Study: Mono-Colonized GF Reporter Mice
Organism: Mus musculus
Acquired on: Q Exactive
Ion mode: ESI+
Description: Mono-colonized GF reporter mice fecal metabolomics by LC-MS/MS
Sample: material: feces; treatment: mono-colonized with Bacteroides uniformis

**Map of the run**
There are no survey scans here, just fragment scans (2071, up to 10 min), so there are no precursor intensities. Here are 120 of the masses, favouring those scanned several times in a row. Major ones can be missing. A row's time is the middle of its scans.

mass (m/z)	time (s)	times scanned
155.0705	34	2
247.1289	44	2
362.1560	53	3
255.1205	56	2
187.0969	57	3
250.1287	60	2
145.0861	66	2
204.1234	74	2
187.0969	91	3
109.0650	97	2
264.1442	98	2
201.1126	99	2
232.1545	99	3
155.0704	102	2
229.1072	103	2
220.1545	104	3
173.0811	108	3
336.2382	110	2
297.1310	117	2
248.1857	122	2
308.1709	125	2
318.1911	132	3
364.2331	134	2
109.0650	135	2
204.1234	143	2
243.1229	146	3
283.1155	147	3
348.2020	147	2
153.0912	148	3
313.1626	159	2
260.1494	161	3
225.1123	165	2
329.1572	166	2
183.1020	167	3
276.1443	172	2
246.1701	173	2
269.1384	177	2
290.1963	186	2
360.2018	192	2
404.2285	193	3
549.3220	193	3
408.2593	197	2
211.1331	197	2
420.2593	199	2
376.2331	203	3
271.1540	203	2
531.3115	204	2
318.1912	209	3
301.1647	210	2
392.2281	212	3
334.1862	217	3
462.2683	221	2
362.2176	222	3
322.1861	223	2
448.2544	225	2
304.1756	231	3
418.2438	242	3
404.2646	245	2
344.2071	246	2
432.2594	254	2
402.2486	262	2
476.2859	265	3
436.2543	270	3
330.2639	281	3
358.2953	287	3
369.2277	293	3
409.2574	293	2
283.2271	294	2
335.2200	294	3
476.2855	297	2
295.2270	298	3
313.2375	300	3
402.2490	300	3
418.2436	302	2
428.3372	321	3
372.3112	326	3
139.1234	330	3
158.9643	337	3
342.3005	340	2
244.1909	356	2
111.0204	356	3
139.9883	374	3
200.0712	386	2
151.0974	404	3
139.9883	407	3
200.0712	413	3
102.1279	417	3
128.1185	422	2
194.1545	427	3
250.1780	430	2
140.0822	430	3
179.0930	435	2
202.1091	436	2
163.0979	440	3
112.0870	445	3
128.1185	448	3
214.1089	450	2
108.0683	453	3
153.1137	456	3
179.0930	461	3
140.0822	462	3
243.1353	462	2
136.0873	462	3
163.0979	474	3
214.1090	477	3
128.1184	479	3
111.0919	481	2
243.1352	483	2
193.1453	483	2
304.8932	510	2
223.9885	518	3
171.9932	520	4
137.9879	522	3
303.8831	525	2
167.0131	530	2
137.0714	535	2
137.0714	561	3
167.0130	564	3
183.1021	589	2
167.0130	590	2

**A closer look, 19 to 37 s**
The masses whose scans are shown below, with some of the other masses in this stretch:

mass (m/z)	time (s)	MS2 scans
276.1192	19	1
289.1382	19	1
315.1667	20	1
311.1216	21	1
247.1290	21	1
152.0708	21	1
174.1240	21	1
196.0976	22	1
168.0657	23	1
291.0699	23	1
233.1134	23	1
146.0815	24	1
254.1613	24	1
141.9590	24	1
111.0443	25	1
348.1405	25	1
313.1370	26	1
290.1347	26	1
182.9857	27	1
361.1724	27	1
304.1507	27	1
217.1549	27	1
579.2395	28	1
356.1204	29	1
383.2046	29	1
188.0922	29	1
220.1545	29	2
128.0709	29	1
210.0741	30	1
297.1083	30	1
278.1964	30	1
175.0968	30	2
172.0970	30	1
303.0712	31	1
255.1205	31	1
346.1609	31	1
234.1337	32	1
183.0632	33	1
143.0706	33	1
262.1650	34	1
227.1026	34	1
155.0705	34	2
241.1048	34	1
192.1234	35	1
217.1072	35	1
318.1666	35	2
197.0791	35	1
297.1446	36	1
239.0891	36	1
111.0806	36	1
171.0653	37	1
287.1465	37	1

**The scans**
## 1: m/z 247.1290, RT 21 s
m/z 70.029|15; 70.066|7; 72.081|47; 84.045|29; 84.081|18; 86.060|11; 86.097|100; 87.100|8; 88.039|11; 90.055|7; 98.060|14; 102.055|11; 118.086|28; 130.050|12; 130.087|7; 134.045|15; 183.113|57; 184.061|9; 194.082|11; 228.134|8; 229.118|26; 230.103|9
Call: Likely formula C10H18N2O5 ([M+H]+, ion C10H19N2O5+). Estimated probability 0.95. Likely class: Carboxylic acids and derivatives.
Possible structures for C10H18N2O5 [M+H]+ (probability):
  0.13 Ile-Asp, CCC(C)C(N)C(=O)NC(CC(=O)O)C(=O)O
  0.11 Leu-Asp, CC(C)CC(N)C(=O)NC(CC(=O)O)C(=O)O
  0.07 Asp-Ile, CCC(C)C(NC(=O)C(N)CC(=O)O)C(=O)O
  0.69 not listed
Annotated peaks:
  70.029: C3H4NO+
  70.066: C4H8N+
  72.081: C4H10N+
  84.045: C4H6NO+
  84.081: C5H10N+
  86.060: C4H8NO+
  86.097: C5H12N+
  88.039: C3H6NO2+
  90.055: C3H8NO2+
  98.060: C5H8NO+
  102.055: C4H8NO2+
  118.086: C5H12NO2+
  130.050: C5H8NO3+
  130.087: C6H12NO2+
  134.045: C4H8NO4+
  183.113: C9H15N2O2+ loss of CH2O2 + H2O
  184.061: C8H10NO4+
  194.082: C10H12NO3+ loss of 2 H2O + NH3
  229.118: C10H17N2O4+ loss of H2O
  230.103: C10H16NO5+ loss of NH3

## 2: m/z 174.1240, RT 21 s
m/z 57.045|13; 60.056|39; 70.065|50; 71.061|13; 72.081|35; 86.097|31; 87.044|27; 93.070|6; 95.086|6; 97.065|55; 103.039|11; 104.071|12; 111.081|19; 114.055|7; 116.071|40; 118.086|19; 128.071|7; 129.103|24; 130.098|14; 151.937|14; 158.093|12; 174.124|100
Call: Likely formula C7H15N3O2 ([M+H]+, ion C7H16N3O2+). Estimated probability 0.86.
Annotated peaks:
  57.045: C2H5N2+
  70.065: C4H8N+
  71.061: C3H7N2+
  72.081: C4H10N+
  86.097: C5H12N+ loss of C2H4N2O2
  87.044: C4H7O2+ loss of C3H9N3
  97.065: C6H9O+ loss of CH7N3O
  104.071: C4H10NO2+ loss of C3H6N2
  114.055: C5H8NO2+ loss of C2H8N2
  116.071: C5H10NO2+ loss of C2H6N2
  118.086: C5H12NO2+ loss of C2H4N2
  128.071: C6H10NO2+ loss of CH6N2
  129.103: C6H13N2O+ loss of CH3NO
  130.098: C5H12N3O+ loss of C2H4O
  158.093: C6H12N3O2+ loss of CH4
  174.124: C7H16N3O2+ precursor

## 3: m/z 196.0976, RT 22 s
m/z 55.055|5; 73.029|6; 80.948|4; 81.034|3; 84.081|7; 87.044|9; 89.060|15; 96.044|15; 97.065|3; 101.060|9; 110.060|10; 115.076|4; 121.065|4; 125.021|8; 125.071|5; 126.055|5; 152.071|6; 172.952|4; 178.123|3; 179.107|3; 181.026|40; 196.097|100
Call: Best ion formula, uncertain: C10H14NO3+. Estimated probability 0.88.
Annotated peaks:
  55.055: C4H7+
  73.029: C3H5O2+
  81.034: C5H5O+
  84.081: C5H10N+
  87.044: C4H7O2+
  89.060: C4H9O2+
  96.044: C5H6NO+
  97.065: C6H9O+ loss of C4H5NO2
  101.060: C5H9O2+ loss of C5H5NO
  110.060: C6H8NO+ loss of C4H6O2
  115.076: C6H11O2+ loss of C4H3NO
  121.065: C8H9O+ loss of C2H5NO2
  126.055: C6H8NO2+ loss of C4H6O
  152.071: C8H10NO2+ loss of C2H4O
  196.097: C10H14NO3+ precursor

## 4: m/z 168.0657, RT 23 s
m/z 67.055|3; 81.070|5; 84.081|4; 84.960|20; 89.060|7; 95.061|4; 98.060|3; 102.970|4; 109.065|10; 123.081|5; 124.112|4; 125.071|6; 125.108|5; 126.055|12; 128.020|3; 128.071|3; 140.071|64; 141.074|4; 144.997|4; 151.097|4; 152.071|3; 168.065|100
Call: The ion is C8H10NO3+. Estimated probability 0.98.
Annotated peaks:
  67.055: C5H7+
  81.070: C6H9+ loss of C2HNO3
  84.081: C5H10N+ loss of C3O3
  98.060: C5H8NO+ loss of C3H2O2
  109.065: C7H9O+ loss of CHNO2
  126.055: C6H8NO2+ loss of C2H2O
  140.071: C7H10NO2+ loss of CO
  168.065: C8H10NO3+ precursor

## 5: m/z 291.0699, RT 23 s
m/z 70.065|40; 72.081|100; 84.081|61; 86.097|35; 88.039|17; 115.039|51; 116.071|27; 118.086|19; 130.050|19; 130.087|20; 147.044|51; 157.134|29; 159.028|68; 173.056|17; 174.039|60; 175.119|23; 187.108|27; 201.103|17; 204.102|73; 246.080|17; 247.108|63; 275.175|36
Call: [M+Na]+ of C10H12N4O5; a weak lead is Inosine, O=c1nc[nH]c2c1ncn2C1OC(CO)C(O)C1O or something close to it. Estimated probability 0.66.
Possible structures for C10H12N4O5 [M+Na]+ (probability):
  0.34 Inosine, O=c1nc[nH]c2c1ncn2C1OC(CO)C(O)C1O
  0.66 not listed
Annotated peaks:
  70.065: C4H8N+
  72.081: C4H10N+
  84.081: C5H10N+
  88.039: C3H6NO2+
  115.039: C5H7O3+
  116.071: C5H10NO2+
  130.050: C5H8NO3+
  159.028: C5H4N4NaO+
  173.056: C6H9N2O4+
  174.039: C4H6N4O4+•

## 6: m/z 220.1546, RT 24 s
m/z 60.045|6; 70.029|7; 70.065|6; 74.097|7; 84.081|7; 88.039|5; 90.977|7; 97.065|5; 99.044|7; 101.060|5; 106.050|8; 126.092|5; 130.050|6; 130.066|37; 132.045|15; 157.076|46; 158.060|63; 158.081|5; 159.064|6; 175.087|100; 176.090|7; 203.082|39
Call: The ion is C10H22NO4+. A better scan would help confirm this. Some main peaks are unassigned, so the spectrum may be mixed.

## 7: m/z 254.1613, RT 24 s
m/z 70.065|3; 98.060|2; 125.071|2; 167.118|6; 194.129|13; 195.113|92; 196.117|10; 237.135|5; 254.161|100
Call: [M+H]+ of C11H19N5O2; a weak lead is Verpacamide A, NC(N)=NCCCC1NC(=O)C2CCCN2C1=O or something close to it. Estimated probability 0.60. Likely class: Carboxylic acids and derivatives.
Annotated peaks:
  167.118: C9H15N2O+ loss of C2H5N3O
  194.129: C10H16N3O+ loss of CH4N2O
  195.113: C10H15N2O2+ loss of CH5N3
  237.135: C11H17N4O2+ loss of NH3
  254.161: C11H20N5O2+ precursor

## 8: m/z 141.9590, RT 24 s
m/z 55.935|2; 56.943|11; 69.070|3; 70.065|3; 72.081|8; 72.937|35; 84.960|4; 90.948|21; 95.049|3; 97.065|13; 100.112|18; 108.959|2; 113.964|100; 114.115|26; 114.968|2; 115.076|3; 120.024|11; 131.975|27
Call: Reads as inorganic or metal-containing ion. Estimated probability 0.80.

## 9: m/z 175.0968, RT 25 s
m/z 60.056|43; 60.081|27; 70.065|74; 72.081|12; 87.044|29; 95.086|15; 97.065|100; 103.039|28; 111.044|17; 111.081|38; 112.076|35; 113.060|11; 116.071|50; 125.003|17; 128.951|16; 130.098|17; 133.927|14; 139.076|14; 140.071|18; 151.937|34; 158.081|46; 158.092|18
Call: Neutral losses: 2 H2O to 139.076, CH2O2 + H2O to 111.081. By mass alone: 158.092 C6H12N3O2+, 130.098 C5H12N3O+, 116.071 C5H10NO2+, 113.060 C6H9O2+, 112.076 C6H10NO+, 111.081 C7H11O+, 103.039 C4H7O3+, 97.065 C6H9O+, 95.086 C7H11+, 87.044 C4H7O2+, 72.081 C4H10N+, 70.065 C4H8N+. No confident formula. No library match.

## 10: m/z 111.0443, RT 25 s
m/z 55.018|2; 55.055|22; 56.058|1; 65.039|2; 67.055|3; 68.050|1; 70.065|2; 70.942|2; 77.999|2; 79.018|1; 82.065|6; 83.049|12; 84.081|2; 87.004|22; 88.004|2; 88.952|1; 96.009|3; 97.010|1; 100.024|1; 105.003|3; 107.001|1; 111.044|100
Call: Neutral losses: CO to 83.049, CO2 to 67.055. By mass alone: 83.049 C5H7O+, 79.018 C5H3O+, 67.055 C5H7+, 65.039 C5H5+, 55.055 C4H7+, 55.018 C3H3O+. No confident formula. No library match.

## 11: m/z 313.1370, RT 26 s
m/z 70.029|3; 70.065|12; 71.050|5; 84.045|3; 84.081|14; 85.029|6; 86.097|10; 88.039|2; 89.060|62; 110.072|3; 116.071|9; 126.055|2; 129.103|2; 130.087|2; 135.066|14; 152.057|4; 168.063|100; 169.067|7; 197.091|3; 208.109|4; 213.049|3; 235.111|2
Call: By mass alone: 135.066 C5H11O4+, 116.071 C5H10NO2+, 89.060 C4H9O2+, 86.097 C5H12N+, 85.029 C4H5O2+, 84.081 C5H10N+, 70.065 C4H8N+. No confident formula. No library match.

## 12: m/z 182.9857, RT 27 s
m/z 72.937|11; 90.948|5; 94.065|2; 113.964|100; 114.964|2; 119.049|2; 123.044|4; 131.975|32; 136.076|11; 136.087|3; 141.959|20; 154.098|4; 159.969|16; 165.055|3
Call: Reads as inorganic or metal-containing ion. Estimated probability 0.80.

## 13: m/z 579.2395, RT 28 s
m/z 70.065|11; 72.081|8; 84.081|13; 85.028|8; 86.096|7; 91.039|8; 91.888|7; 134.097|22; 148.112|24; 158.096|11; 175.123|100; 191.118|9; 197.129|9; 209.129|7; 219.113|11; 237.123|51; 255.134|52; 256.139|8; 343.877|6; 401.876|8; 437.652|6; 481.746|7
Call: Neutral losses: C12H20O10 to 255.134. Tentative formulas, best first: C24H39N2O14+ 0.57. Assuming C24H39N2O14+: fragment formulas: 255.134 C12H19N2O4+, 237.123 C12H17N2O3+, 219.113 C12H15N2O2+, 209.129 C11H17N2O2+, 197.129 C10H17N2O2+, 191.118 C11H15N2O+, 175.123 C11H15N2+, 158.096 C11H12N+, 148.112 C10H14N+, 134.097 C9H12N+, 91.039 C3H7O3+, 86.096 C5H12N+, 85.028 C4H5O2+, 84.081 C5H10N+, 72.081 C4H10N+, 70.065 C4H8N+. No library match.

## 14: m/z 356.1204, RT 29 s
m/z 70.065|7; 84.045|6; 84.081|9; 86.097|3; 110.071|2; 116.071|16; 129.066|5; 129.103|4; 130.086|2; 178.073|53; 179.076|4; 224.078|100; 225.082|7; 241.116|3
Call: Likely formula C13H17N5O7 ([M+H]+, ion C13H18N5O7+). Estimated probability 0.98. Likely class: Purine nucleosides.
Possible structures for C13H17N5O7 [M+H]+ (probability):
  0.39 CC(Nc1nc(O)c2ncn(C3OC(CO)C(O)C3O)c2n1)C(=O)O
  0.04 CC(C(=O)O)C12N=CN(C3OC(CO)C(O)C3O)C1=NC(=N)NC2=O
  0.57 not listed
Annotated peaks:
  70.065: C4H8N+
  84.045: C4H6NO+
  84.081: C5H10N+
  116.071: C5H10NO2+
  129.066: C5H9N2O2+
  178.073: C7H8N5O+
  224.078: C8H10N5O3+

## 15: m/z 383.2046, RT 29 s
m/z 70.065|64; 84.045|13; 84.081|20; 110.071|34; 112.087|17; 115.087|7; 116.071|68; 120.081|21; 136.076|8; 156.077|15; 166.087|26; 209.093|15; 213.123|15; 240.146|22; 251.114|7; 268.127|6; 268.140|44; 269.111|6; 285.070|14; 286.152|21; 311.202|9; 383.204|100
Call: Likely formula C16H26N6O5 ([M+H]+, ion C16H27N6O5+). Estimated probability 0.80.
Possible structures for C16H26N6O5 [M+H]+ (probability):
  0.15 N=C(N)NCCCC(NC(=O)C1CCC(=O)N1)C(=O)N1CCCC1C(=O)O (in silico)
  0.85 not listed
Annotated peaks:
  70.065: C4H8N+
  84.045: C4H6NO+
  84.081: C5H10N+
  110.071: C5H8N3+
  112.087: C5H10N3+
  115.087: C5H11N2O+
  116.071: C5H10NO2+
  120.081: C8H10N+
  136.076: C8H10NO+
  156.077: C6H10N3O2+
  166.087: C9H12NO2+
  209.093: C10H13N2O3+
  213.123: C10H17N2O3+
  240.146: C10H18N5O2+
  251.114: C11H15N4O3+
  268.140: C11H18N5O3+
  286.152: C11H20N5O4+ loss of C5H7NO
  383.204: C16H27N6O5+ precursor

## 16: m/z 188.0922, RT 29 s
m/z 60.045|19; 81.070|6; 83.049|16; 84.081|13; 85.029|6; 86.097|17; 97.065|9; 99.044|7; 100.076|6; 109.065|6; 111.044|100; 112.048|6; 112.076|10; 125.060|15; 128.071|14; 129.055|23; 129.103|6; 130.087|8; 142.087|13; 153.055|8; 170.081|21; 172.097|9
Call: The ion is C8H14NO4+. Estimated probability 0.99.
Annotated peaks:
  60.045: C2H6NO+
  81.070: C6H9+
  83.049: C5H7O+
  84.081: C5H10N+
  85.029: C4H5O2+
  86.097: C5H12N+
  97.065: C6H9O+ loss of C2H5NO3
  99.044: C5H7O2+ loss of C3H7NO2
  100.076: C5H10NO+ loss of C3H4O3
  109.065: C7H9O+ loss of CH5NO3
  111.044: C6H7O2+ loss of C2H7NO2
  112.076: C6H10NO+ loss of C2H4O3
  125.060: C7H9O2+ loss of CH5NO2
  128.071: C6H10NO2+ loss of C2H4O2
  129.055: C6H9O3+ loss of C2H5NO
  130.087: C6H12NO2+ loss of C2H2O2
  142.087: C7H12NO2+ loss of CH2O2
  153.055: C8H9O3+ loss of H2O + NH3
  170.081: C8H12NO3+ loss of H2O

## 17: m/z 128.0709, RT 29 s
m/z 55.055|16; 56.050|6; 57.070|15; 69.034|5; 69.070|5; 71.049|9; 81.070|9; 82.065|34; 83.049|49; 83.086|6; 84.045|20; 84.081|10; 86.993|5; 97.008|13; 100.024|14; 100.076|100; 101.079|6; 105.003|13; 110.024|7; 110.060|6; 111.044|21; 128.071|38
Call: The ion is C6H10NO2+. Estimated probability 0.98.
Annotated peaks:
  55.055: C4H7+ loss of C2H3NO2
  56.050: C3H6N+ loss of C3H4O2
  57.070: C4H9+ loss of C2HNO2
  69.034: C4H5O+ loss of C2H5NO
  69.070: C5H9+ loss of CHNO2
  71.049: C4H7O+ loss of C2H3NO
  82.065: C5H8N+ loss of CH2O2
  83.049: C5H7O+ loss of CH3NO
  84.045: C4H6NO+ loss of C2H4O
  84.081: C5H10N+ loss of CO2
  100.076: C5H10NO+ loss of CO
  110.060: C6H8NO+ loss of H2O
  111.044: C6H7O2+ loss of NH3
  128.071: C6H10NO2+ precursor

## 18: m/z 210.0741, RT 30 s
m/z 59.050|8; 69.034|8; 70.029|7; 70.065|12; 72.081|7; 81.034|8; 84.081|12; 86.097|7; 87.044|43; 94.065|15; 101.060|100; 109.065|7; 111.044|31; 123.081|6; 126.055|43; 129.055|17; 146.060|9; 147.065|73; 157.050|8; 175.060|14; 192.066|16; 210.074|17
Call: The ion is C8H13NNaO4+. Another ion of the same compound would help confirm this. Estimated probability 0.97.
Annotated peaks:
  59.050: C3H7O+
  69.034: C4H5O+
  70.029: C3H4NO+
  70.065: C4H8N+
  72.081: C4H10N+
  81.034: C5H5O+
  84.081: C5H10N+
  86.097: C5H12N+
  87.044: C4H7O2+
  94.065: C6H8N+
  101.060: C5H9O2+
  109.065: C7H9O+
  111.044: C6H7O2+ loss of C2H6NNaO2
  126.055: C6H8NO2+ loss of C2H5NaO2
  129.055: C6H9O3+ loss of C2H4NNaO
  147.065: C6H11O4+ loss of C2H2NNa
  157.050: C7H9O4+ loss of CH4NNa
  210.074: C8H13NNaO4+ precursor

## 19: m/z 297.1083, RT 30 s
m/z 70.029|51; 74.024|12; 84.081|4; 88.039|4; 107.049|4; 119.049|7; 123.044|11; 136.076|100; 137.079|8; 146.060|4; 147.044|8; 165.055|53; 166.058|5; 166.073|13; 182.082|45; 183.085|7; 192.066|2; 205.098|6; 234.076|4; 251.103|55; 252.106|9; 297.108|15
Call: [M+H]+ of C13H16N2O6; best candidate, uncertain: NC(CC(=O)NC(Cc1ccc(O)cc1)C(=O)O)C(=O)O. Estimated probability 0.62.
Possible structures for C13H16N2O6 [M+H]+ (probability):
  0.62 NC(CC(=O)NC(Cc1ccc(O)cc1)C(=O)O)C(=O)O
  0.09 Aspartyltyrosine, NC(CC(=O)O)C(=O)NC(Cc1ccc(O)cc1)C(=O)O
  0.29 not listed
Annotated peaks:
  70.029: C3H4NO+
  74.024: C2H4NO2+
  107.049: C7H7O+
  119.049: C8H7O+
  123.044: C7H7O2+
  136.076: C8H10NO+
  146.060: C9H8NO+
  147.044: C9H7O2+
  165.055: C9H9O3+
  182.082: C9H12NO3+
  205.098: C11H13N2O2+ loss of C2H4O4
  234.076: C12H12NO4+ loss of CH5NO2
  251.103: C12H15N2O4+ loss of CH2O2
  297.108: C13H17N2O6+ precursor

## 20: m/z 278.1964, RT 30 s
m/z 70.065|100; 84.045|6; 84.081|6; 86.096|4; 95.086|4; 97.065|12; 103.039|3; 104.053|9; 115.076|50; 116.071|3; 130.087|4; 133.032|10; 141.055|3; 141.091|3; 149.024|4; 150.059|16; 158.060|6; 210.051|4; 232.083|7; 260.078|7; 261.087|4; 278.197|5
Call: Best ion formula, uncertain: C13H28NO5+. This spectrum alone may not be enough to confirm it. Estimated probability 0.58.
Annotated peaks:
  95.086: C7H11+
  97.065: C6H9O+
  115.076: C6H11O2+
  278.197: C13H28NO5+ precursor

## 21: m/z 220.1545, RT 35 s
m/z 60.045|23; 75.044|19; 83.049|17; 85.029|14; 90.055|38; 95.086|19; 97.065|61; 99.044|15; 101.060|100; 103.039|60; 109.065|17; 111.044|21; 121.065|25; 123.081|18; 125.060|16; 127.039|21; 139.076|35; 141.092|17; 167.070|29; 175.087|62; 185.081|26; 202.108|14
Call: The ion is C10H22NO4+. Estimated probability 1.00.
Annotated peaks:
  75.044: C3H7O2+
  83.049: C5H7O+
  85.029: C4H5O2+
  95.086: C7H11+
  97.065: C6H9O+
  99.044: C5H7O2+
  101.060: C5H9O2+
  103.039: C4H7O3+
  109.065: C7H9O+
  111.044: C6H7O2+
  121.065: C8H9O+
  125.060: C7H9O2+
  139.076: C8H11O2+
  141.092: C8H13O2+

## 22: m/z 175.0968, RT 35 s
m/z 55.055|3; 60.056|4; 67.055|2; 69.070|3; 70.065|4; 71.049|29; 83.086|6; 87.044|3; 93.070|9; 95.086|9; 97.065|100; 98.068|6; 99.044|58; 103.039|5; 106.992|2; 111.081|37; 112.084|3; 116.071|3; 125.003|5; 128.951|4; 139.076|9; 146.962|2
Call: The ion is C8H15O4+. Estimated probability 0.99.
Annotated peaks:
  71.049: C4H7O+
  83.086: C6H11+ loss of C2H4O4
  93.070: C7H9+
  95.086: C7H11+ loss of CH4O4
  97.065: C6H9O+ loss of C2H6O3
  99.044: C5H7O2+ loss of C3H8O2
  103.039: C4H7O3+ loss of C4H8O
  111.081: C7H11O+ loss of CH2O2 + H2O
  139.076: C8H11O2+ loss of 2 H2O

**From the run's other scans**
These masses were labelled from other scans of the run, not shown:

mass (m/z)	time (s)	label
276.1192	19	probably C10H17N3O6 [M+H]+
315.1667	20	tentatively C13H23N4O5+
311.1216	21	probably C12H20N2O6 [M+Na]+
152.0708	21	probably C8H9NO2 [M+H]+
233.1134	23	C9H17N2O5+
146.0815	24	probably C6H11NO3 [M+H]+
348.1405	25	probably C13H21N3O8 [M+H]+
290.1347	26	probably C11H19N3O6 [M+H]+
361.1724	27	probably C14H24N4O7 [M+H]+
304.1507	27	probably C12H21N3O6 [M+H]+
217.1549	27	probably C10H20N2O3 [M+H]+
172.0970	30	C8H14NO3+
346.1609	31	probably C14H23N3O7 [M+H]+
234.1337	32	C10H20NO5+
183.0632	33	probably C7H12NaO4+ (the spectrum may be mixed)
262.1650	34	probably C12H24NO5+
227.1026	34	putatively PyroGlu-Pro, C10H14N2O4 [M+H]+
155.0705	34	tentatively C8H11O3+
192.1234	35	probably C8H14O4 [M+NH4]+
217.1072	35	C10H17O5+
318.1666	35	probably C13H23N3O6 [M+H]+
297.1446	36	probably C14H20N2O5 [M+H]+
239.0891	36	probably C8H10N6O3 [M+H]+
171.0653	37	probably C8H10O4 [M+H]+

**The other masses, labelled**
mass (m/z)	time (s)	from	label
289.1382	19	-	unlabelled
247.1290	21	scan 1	probably C10H18N2O5 [M+H]+
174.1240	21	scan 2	probably C7H15N3O2 [M+H]+
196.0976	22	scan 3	tentatively C10H14NO3+
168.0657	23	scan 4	C8H10NO3+
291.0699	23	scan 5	tentatively Inosine or an isomer, C10H12N4O5 [M+Na]+
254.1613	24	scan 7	tentatively Verpacamide A or an isomer, C11H19N5O2 [M+H]+
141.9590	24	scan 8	probably an inorganic or metal-containing ion
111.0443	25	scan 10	unlabelled
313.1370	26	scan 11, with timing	probably [2M+Na]+ of the molecule that gives 146.0815 (C6H11NO3)
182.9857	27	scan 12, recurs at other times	probably an inorganic or metal-containing ion (perhaps background, or a peak's tail)
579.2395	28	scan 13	unlabelled
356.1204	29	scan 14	probably C13H17N5O7 [M+H]+
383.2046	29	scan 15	probably C16H26N6O5 [M+H]+
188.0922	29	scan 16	C8H14NO4+
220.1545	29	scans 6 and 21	probably C10H22NO4+ (the spectrum may be mixed)
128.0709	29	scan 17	C6H10NO2+
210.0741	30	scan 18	probably C8H13NNaO4+
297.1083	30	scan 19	tentatively NC(CC(=O)NC(Cc1ccc(O)cc1)C(=O)O)C(=O)O, C13H16N2O6 [M+H]+
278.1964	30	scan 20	tentatively C13H28NO5+
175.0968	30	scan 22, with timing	probably [M+H]+ of the molecule that gives 192.1234 (C8H14O4)
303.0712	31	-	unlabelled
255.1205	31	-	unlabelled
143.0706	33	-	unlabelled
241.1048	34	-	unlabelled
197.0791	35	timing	probably [M+Na]+ of the molecule that gives 192.1234 (C8H14O4)
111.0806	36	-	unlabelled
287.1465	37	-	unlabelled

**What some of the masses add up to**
- At 24 s, 2 masses probably come from one molecule, C6H11NO3: 146.0815 [M+H]+ and 313.1370 [2M+Na]+.
- At 35 s, 3 masses probably come from one molecule, C8H14O4: 192.1234 [M+NH4]+, 175.0968 [M+H]+ and 197.0791 [M+Na]+.